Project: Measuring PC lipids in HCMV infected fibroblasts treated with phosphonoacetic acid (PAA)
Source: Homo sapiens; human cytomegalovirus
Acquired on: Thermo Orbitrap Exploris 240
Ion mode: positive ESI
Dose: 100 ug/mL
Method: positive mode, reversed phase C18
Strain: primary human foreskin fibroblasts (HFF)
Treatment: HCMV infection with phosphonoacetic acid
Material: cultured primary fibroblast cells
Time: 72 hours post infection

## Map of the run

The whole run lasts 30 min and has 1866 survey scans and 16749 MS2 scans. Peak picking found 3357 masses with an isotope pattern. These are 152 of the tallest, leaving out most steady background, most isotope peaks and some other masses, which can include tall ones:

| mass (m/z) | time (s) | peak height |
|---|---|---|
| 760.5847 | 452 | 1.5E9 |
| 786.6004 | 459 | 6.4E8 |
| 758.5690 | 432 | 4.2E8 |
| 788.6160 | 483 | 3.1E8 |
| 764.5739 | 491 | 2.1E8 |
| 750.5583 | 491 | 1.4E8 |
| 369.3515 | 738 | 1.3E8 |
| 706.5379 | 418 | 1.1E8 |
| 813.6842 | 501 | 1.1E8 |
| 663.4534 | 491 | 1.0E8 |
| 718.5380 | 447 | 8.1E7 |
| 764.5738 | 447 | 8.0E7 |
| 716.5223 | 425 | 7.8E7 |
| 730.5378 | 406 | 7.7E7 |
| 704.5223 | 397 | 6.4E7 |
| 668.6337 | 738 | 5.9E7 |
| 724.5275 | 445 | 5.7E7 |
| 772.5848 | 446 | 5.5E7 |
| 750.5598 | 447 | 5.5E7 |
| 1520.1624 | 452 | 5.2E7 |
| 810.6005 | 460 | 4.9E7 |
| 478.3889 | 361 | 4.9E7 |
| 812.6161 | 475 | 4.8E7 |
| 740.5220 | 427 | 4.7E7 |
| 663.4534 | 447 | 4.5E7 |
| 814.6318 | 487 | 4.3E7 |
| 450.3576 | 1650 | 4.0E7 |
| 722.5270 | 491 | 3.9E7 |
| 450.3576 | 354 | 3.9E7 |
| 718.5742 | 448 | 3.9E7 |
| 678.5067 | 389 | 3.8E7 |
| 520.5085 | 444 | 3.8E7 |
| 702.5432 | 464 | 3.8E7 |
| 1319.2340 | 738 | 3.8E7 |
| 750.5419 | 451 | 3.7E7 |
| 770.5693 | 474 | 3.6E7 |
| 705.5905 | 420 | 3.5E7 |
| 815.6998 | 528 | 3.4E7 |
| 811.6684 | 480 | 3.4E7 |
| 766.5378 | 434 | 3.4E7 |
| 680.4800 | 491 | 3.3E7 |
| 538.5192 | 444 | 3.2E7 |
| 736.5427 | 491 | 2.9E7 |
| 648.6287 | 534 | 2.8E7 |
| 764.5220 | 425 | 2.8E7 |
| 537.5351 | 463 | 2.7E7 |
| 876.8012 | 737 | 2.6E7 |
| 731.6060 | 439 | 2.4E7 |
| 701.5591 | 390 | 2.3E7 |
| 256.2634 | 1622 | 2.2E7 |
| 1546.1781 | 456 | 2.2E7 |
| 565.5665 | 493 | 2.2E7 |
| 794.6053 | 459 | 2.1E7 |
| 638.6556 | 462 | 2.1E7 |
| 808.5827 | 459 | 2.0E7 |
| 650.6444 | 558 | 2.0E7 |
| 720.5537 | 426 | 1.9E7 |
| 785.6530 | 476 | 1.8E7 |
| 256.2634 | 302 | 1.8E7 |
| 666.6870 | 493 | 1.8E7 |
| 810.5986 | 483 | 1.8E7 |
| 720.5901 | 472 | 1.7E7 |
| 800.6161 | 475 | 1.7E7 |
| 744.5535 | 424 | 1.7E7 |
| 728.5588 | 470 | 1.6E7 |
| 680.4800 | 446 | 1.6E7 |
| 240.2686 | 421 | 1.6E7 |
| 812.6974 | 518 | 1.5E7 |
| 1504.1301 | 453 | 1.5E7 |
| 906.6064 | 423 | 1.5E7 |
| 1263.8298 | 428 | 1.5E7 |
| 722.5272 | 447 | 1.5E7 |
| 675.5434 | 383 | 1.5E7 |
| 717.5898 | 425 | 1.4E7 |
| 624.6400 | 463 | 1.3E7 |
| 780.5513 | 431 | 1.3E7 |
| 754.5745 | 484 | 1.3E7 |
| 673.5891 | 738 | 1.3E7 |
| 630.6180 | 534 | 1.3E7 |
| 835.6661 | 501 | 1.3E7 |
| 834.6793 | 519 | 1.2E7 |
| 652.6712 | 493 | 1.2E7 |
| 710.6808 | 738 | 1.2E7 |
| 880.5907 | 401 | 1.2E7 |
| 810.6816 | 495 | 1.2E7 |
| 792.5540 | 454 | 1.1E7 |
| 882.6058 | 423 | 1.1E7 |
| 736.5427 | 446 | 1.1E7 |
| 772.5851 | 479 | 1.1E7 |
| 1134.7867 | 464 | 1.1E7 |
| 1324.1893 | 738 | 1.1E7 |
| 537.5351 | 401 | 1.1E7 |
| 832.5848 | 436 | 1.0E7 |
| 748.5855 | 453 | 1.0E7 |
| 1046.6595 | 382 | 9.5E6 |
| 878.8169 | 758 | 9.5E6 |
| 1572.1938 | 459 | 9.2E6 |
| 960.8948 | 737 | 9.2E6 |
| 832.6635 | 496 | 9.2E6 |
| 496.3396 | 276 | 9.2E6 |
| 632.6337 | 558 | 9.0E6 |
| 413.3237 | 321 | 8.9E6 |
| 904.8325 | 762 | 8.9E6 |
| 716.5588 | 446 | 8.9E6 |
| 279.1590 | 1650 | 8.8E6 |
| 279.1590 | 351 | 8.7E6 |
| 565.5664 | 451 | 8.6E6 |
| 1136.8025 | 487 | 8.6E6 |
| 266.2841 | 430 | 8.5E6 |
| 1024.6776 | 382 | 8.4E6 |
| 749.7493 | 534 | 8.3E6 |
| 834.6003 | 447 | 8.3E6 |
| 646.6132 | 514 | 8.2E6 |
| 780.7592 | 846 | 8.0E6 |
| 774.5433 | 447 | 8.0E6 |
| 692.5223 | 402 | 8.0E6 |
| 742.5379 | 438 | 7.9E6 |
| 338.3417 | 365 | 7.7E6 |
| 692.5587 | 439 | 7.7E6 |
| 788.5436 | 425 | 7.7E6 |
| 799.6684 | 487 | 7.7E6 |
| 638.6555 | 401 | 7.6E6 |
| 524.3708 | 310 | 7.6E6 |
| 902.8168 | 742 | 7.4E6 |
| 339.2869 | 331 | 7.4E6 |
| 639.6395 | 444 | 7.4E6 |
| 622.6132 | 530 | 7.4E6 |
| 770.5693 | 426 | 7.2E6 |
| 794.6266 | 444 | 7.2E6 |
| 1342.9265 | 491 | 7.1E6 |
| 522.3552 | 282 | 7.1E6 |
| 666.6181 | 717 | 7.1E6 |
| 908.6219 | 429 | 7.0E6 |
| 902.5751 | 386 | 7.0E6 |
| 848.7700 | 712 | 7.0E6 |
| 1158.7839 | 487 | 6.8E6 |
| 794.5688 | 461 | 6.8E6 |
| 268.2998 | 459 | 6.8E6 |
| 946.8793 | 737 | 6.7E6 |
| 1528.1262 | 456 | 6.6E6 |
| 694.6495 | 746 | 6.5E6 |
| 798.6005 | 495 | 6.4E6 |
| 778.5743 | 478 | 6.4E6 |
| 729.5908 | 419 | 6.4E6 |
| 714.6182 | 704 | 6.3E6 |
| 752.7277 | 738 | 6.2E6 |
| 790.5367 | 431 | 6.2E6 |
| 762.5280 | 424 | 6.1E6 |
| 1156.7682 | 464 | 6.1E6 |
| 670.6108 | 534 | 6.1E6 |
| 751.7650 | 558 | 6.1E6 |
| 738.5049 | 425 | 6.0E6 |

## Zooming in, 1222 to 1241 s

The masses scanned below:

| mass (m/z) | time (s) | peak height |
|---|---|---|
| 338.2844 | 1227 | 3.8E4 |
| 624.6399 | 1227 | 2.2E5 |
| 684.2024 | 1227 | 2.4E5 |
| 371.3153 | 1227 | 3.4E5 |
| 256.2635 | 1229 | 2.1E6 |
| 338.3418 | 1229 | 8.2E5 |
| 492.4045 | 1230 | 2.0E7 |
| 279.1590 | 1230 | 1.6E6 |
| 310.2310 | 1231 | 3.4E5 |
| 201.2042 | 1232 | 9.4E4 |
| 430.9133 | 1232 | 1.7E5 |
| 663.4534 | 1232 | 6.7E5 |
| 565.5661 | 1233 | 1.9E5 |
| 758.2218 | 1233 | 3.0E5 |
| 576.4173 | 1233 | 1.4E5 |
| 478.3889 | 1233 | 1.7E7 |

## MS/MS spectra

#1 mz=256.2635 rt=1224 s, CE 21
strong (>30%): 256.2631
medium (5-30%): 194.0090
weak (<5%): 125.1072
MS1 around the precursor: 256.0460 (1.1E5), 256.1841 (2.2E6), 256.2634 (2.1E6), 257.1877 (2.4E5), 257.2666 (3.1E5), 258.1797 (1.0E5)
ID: Ion formula C16H34NO+; adduct and structure open. Possibly formed in the source. The spectrum may be mixed.

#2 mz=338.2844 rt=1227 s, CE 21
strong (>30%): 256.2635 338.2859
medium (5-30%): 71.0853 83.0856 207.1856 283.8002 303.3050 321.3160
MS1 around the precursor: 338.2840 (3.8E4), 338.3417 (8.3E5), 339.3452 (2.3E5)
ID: No annotation. The spectrum may be mixed.

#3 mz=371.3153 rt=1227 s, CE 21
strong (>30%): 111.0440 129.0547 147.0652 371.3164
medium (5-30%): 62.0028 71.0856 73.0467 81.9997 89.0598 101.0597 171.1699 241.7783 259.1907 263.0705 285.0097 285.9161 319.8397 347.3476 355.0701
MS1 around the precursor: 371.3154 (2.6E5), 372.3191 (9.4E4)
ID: [M+H]+ of C22H42O4, probably Di(2-ethylhexyl) adipate, CCCCC(CC)COC(=O)CCCCC(=O)OCC(CC)CCCC. A better scan would help confirm this. Estimated probability 0.70.
Peak assignments:
  371.3164 precursor
  259.1907 C14H27O4+
  147.0652 C6H11O4+
  129.0547 C6H9O3+
  111.0440 C6H7O2+
  101.0597 C5H9O2+
  71.0856 C5H11+
Ranked candidates for C22H42O4 [M+H]+:
  Di(2-ethylhexyl) adipate, CCCCC(CC)COC(=O)CCCCC(=O)OCC(CC)CCCC (0.70)
  Dioctyl adipate, CCCCCCCCOC(=O)CCCCC(=O)OCCCCCCCC (0.06)
  other (0.24)

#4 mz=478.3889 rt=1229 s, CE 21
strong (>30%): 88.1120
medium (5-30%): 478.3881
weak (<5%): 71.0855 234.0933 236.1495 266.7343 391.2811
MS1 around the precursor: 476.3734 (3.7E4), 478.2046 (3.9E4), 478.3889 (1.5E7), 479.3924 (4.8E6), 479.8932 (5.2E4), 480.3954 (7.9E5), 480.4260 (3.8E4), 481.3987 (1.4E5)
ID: Best ion formula, uncertain: C29H52NO4+. Estimated probability 0.78.
Peak assignments:
  478.3881 precursor
  88.1120 C5H14N+
  71.0855 C5H11+

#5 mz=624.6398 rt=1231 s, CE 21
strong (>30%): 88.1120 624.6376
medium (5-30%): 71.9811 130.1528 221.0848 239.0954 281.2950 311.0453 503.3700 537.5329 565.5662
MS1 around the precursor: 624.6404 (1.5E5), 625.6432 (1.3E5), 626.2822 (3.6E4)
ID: Neutral losses: C3H9N to 565.5662. Formula candidates: C39H82N3O2+, score 0.09.

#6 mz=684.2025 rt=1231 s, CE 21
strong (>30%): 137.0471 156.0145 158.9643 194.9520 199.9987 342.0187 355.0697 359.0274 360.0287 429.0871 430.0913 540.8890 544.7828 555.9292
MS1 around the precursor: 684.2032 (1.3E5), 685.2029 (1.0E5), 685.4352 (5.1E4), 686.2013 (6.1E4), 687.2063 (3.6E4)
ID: Likely siloxane background ion. A better scan would help confirm this. Estimated probability 0.93.

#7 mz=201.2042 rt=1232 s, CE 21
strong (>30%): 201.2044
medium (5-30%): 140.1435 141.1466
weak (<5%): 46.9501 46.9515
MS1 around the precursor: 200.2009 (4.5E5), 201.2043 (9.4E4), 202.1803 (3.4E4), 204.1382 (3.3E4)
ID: Ion formula C12H26NO+; adduct and structure open. The selected precursor is its M+1 isotope peak.

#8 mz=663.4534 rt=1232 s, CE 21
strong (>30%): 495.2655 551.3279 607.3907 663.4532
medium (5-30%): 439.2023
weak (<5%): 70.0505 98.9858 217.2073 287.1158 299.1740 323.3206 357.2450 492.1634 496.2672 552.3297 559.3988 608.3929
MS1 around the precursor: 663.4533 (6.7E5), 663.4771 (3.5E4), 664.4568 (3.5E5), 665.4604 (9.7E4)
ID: [M+H]+ of C42H63O4P, probably Tris(2,4-di-tert-butylphenyl)phosphate, CC(C)(C)c1ccc(OP(=O)(Oc2ccc(C(C)(C)C)cc2C(C)(C)C)Oc2ccc(C(C)(C)C)cc2C(C)(C)C)c(C(C)(C)C)c1. Estimated probability 0.81. Class: Organic phosphoric acids and derivatives.
Peak assignments:
  663.4532 precursor
  607.3907 C38H56O4P+
  551.3279 C34H48O4P+
  495.2655 C30H40O4P+
  439.2023 C26H32O4P+
Ranked candidates for C42H63O4P [M+H]+:
  Tris(2,4-di-tert-butylphenyl)phosphate, CC(C)(C)c1ccc(OP(=O)(Oc2ccc(C(C)(C)C)cc2C(C)(C)C)Oc2ccc(C(C)(C)C)cc2C(C)(C)C)c(C(C)(C)C)c1 (0.81)
  other (0.19)

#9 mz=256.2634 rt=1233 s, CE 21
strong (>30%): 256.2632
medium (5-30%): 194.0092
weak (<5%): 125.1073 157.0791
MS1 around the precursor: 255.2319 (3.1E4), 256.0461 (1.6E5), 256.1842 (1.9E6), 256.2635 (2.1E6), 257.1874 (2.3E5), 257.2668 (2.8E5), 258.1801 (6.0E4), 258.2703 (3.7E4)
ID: Ion formula C16H34NO+; adduct and structure open. Possibly formed in the source.

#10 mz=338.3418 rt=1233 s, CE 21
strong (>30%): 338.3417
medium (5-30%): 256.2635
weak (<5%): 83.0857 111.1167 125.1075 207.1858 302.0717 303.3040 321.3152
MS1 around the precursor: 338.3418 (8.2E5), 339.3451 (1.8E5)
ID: Ion C22H44NO+, likely [M+H]+ of C22H43NO; structure open. Estimated probability 0.87.
Peak assignments:
  338.3417 precursor
  321.3152 C22H41O+
  303.3040 C22H39+
  256.2635 C16H34NO+
  111.1167 C8H15+
  83.0857 C6H11+

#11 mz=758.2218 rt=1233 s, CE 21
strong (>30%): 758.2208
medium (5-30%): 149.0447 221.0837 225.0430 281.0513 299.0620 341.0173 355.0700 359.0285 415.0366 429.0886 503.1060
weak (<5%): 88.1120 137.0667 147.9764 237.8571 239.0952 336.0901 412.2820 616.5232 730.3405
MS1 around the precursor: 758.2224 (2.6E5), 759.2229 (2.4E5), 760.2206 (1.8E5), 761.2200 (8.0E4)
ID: No confident match or formula.

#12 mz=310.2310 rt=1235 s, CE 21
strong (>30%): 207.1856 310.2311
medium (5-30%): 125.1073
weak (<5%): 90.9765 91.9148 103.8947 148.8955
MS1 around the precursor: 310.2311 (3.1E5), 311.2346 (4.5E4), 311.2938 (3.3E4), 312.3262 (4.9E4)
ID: Best ion formula, uncertain: C17H32N3S+. Estimated probability 0.56.
Peak assignments:
  310.2311 precursor
  207.1856 C13H23N2+
  125.1073 C7H13N2+
Ranked candidates for C17H31N3S [M+H]+:
  N,N'-dicyclohexylthiomorpholine-4-carboximidamide, C1CCC(N=C(NC2CCCCC2)N2CCSCC2)CC1 (0.46)
  other (0.54)

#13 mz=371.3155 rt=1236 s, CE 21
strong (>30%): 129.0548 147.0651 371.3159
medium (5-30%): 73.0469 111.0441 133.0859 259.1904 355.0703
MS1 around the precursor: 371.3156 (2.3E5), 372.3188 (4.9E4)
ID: [M+H]+ of C22H42O4, probably Di(2-ethylhexyl) adipate, CCCCC(CC)COC(=O)CCCCC(=O)OCC(CC)CCCC. Estimated probability 0.89. Class: Fatty Acyls.
Peak assignments:
  371.3159 precursor
  259.1904 C14H27O4+
  147.0651 C6H11O4+
  129.0548 C6H9O3+
  111.0441 C6H7O2+
Ranked candidates for C22H42O4 [M+H]+:
  Di(2-ethylhexyl) adipate, CCCCC(CC)COC(=O)CCCCC(=O)OCC(CC)CCCC (0.89)
  Dioctyl adipate, CCCCCCCCOC(=O)CCCCC(=O)OCCCCCCCC (0.03)
  other (0.08)

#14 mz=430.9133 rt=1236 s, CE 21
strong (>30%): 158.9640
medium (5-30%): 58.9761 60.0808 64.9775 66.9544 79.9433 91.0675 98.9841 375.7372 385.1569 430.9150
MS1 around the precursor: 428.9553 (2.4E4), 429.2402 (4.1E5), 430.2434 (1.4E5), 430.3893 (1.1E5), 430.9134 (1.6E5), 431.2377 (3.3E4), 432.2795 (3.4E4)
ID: Likely salt cluster ion. A better scan would help confirm this. Estimated probability 0.78. The spectrum may be mixed.

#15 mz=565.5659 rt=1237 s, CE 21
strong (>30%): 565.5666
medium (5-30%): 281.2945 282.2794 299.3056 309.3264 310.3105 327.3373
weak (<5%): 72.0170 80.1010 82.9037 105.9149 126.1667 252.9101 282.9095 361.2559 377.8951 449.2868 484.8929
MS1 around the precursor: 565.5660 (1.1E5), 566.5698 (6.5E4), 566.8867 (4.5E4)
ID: Likely N-[2-(hexadecanoylamino)ethyl]octadecanamide, CCCCCCCCCCCCCCCCCC(=O)NCCNC(=O)CCCCCCCCCCCCCCC or a close isomer (C36H72N2O2, [M+H]+). Estimated probability 0.71.
Peak assignments:
  565.5666 precursor
  327.3373 C20H43N2O+
  310.3105 C20H40NO+
  309.3264 C20H41N2+
  299.3056 C18H39N2O+
  282.2794 C18H36NO+
  281.2945 C18H37N2+

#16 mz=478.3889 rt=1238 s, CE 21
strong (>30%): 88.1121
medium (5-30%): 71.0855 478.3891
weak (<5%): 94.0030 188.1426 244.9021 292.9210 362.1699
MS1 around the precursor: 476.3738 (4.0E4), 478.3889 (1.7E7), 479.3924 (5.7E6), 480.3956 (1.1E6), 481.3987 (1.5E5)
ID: Best ion formula, uncertain: C29H52NO4+. Estimated probability 0.73. Class: Steroids and steroid derivatives.
Peak assignments:
  478.3891 precursor
  88.1121 C5H14N+
  71.0855 C5H11+

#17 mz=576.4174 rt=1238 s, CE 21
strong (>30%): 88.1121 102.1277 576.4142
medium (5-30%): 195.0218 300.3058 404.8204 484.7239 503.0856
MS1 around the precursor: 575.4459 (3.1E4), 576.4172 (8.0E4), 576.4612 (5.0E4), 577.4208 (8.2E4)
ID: Unassigned.

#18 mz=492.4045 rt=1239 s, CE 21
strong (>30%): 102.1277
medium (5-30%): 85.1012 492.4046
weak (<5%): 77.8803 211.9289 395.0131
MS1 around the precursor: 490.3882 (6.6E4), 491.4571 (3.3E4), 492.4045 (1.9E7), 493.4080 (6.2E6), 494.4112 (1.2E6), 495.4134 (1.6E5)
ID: Best ion formula, uncertain: C30H54NO4+. Estimated probability 0.62.
Peak assignments:
  492.4046 precursor
  102.1277 C6H16N+
  85.1012 C6H13+

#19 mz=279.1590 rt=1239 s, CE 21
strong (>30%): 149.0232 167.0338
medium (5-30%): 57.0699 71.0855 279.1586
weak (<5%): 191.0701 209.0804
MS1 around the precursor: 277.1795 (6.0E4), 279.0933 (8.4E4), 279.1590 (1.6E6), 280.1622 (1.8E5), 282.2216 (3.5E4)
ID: Tentatively MEHP, CCCCC(CC)COC(=O)c1ccccc1C(=O)O (C16H22O4, [M+H]+). Estimated probability 0.67. Class: Benzene and substituted derivatives.
Peak assignments:
  279.1586 precursor
  167.0338 C8H7O4+
  149.0232 C8H5O3+
  71.0855 C5H11+
  57.0699 C4H9+
Ranked candidates for C16H22O4 [M+H]+:
  MEHP, CCCCC(CC)COC(=O)c1ccccc1C(=O)O (0.67)
  Octyl hydrogen phthalate, CCCCCCCCOC(=O)c1ccccc1C(=O)O (0.04)
  other (0.29)

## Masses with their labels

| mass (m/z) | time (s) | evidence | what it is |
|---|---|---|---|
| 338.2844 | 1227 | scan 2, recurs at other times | unassigned (perhaps background, or a peak's tail) |
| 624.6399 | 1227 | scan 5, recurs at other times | unassigned (perhaps background, or a peak's tail) |
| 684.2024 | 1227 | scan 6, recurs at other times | probably a siloxane background ion (perhaps background, or a peak's tail) |
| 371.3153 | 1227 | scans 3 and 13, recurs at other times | likely Di(2-ethylhexyl) adipate, C22H42O4 [M+H]+, usually a lab contaminant (perhaps background, or a peak's tail) |
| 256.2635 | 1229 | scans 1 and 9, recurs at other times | probably C16H34NO+ (the spectrum may be mixed) (perhaps background, or a peak's tail) |
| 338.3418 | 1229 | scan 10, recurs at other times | probably C22H43NO [M+H]+ (perhaps background, or a peak's tail) |
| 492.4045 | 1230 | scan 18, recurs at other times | tentatively C30H54NO4+ (perhaps background, or a peak's tail) |
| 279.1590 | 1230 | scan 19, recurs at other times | tentatively MEHP, C16H22O4 [M+H]+, usually a lab contaminant (perhaps background, or a peak's tail) |
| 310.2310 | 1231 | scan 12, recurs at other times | tentatively C17H32N3S+ (perhaps background, or a peak's tail) |
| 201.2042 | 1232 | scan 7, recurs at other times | perhaps an isotope peak of C12H26NO+ (perhaps background, or a peak's tail) |
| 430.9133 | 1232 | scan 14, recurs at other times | probably a salt cluster ion (perhaps background, or a peak's tail) |
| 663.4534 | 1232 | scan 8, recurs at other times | likely Tris(2,4-di-tert-butylphenyl)phosphate, C42H63O4P [M+H]+, usually a lab contaminant (perhaps background, or a peak's tail) |
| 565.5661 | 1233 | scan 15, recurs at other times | likely N-[2-(hexadecanoylamino)ethyl]octadecanamide or an isomer, C36H72N2O2 [M+H]+, usually a lab contaminant (perhaps background, or a peak's tail) |
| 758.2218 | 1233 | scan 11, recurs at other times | unassigned (perhaps background, or a peak's tail) |
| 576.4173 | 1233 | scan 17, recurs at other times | unassigned (perhaps background, or a peak's tail) |
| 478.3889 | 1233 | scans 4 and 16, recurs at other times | tentatively C29H52NO4+ (perhaps background, or a peak's tail) |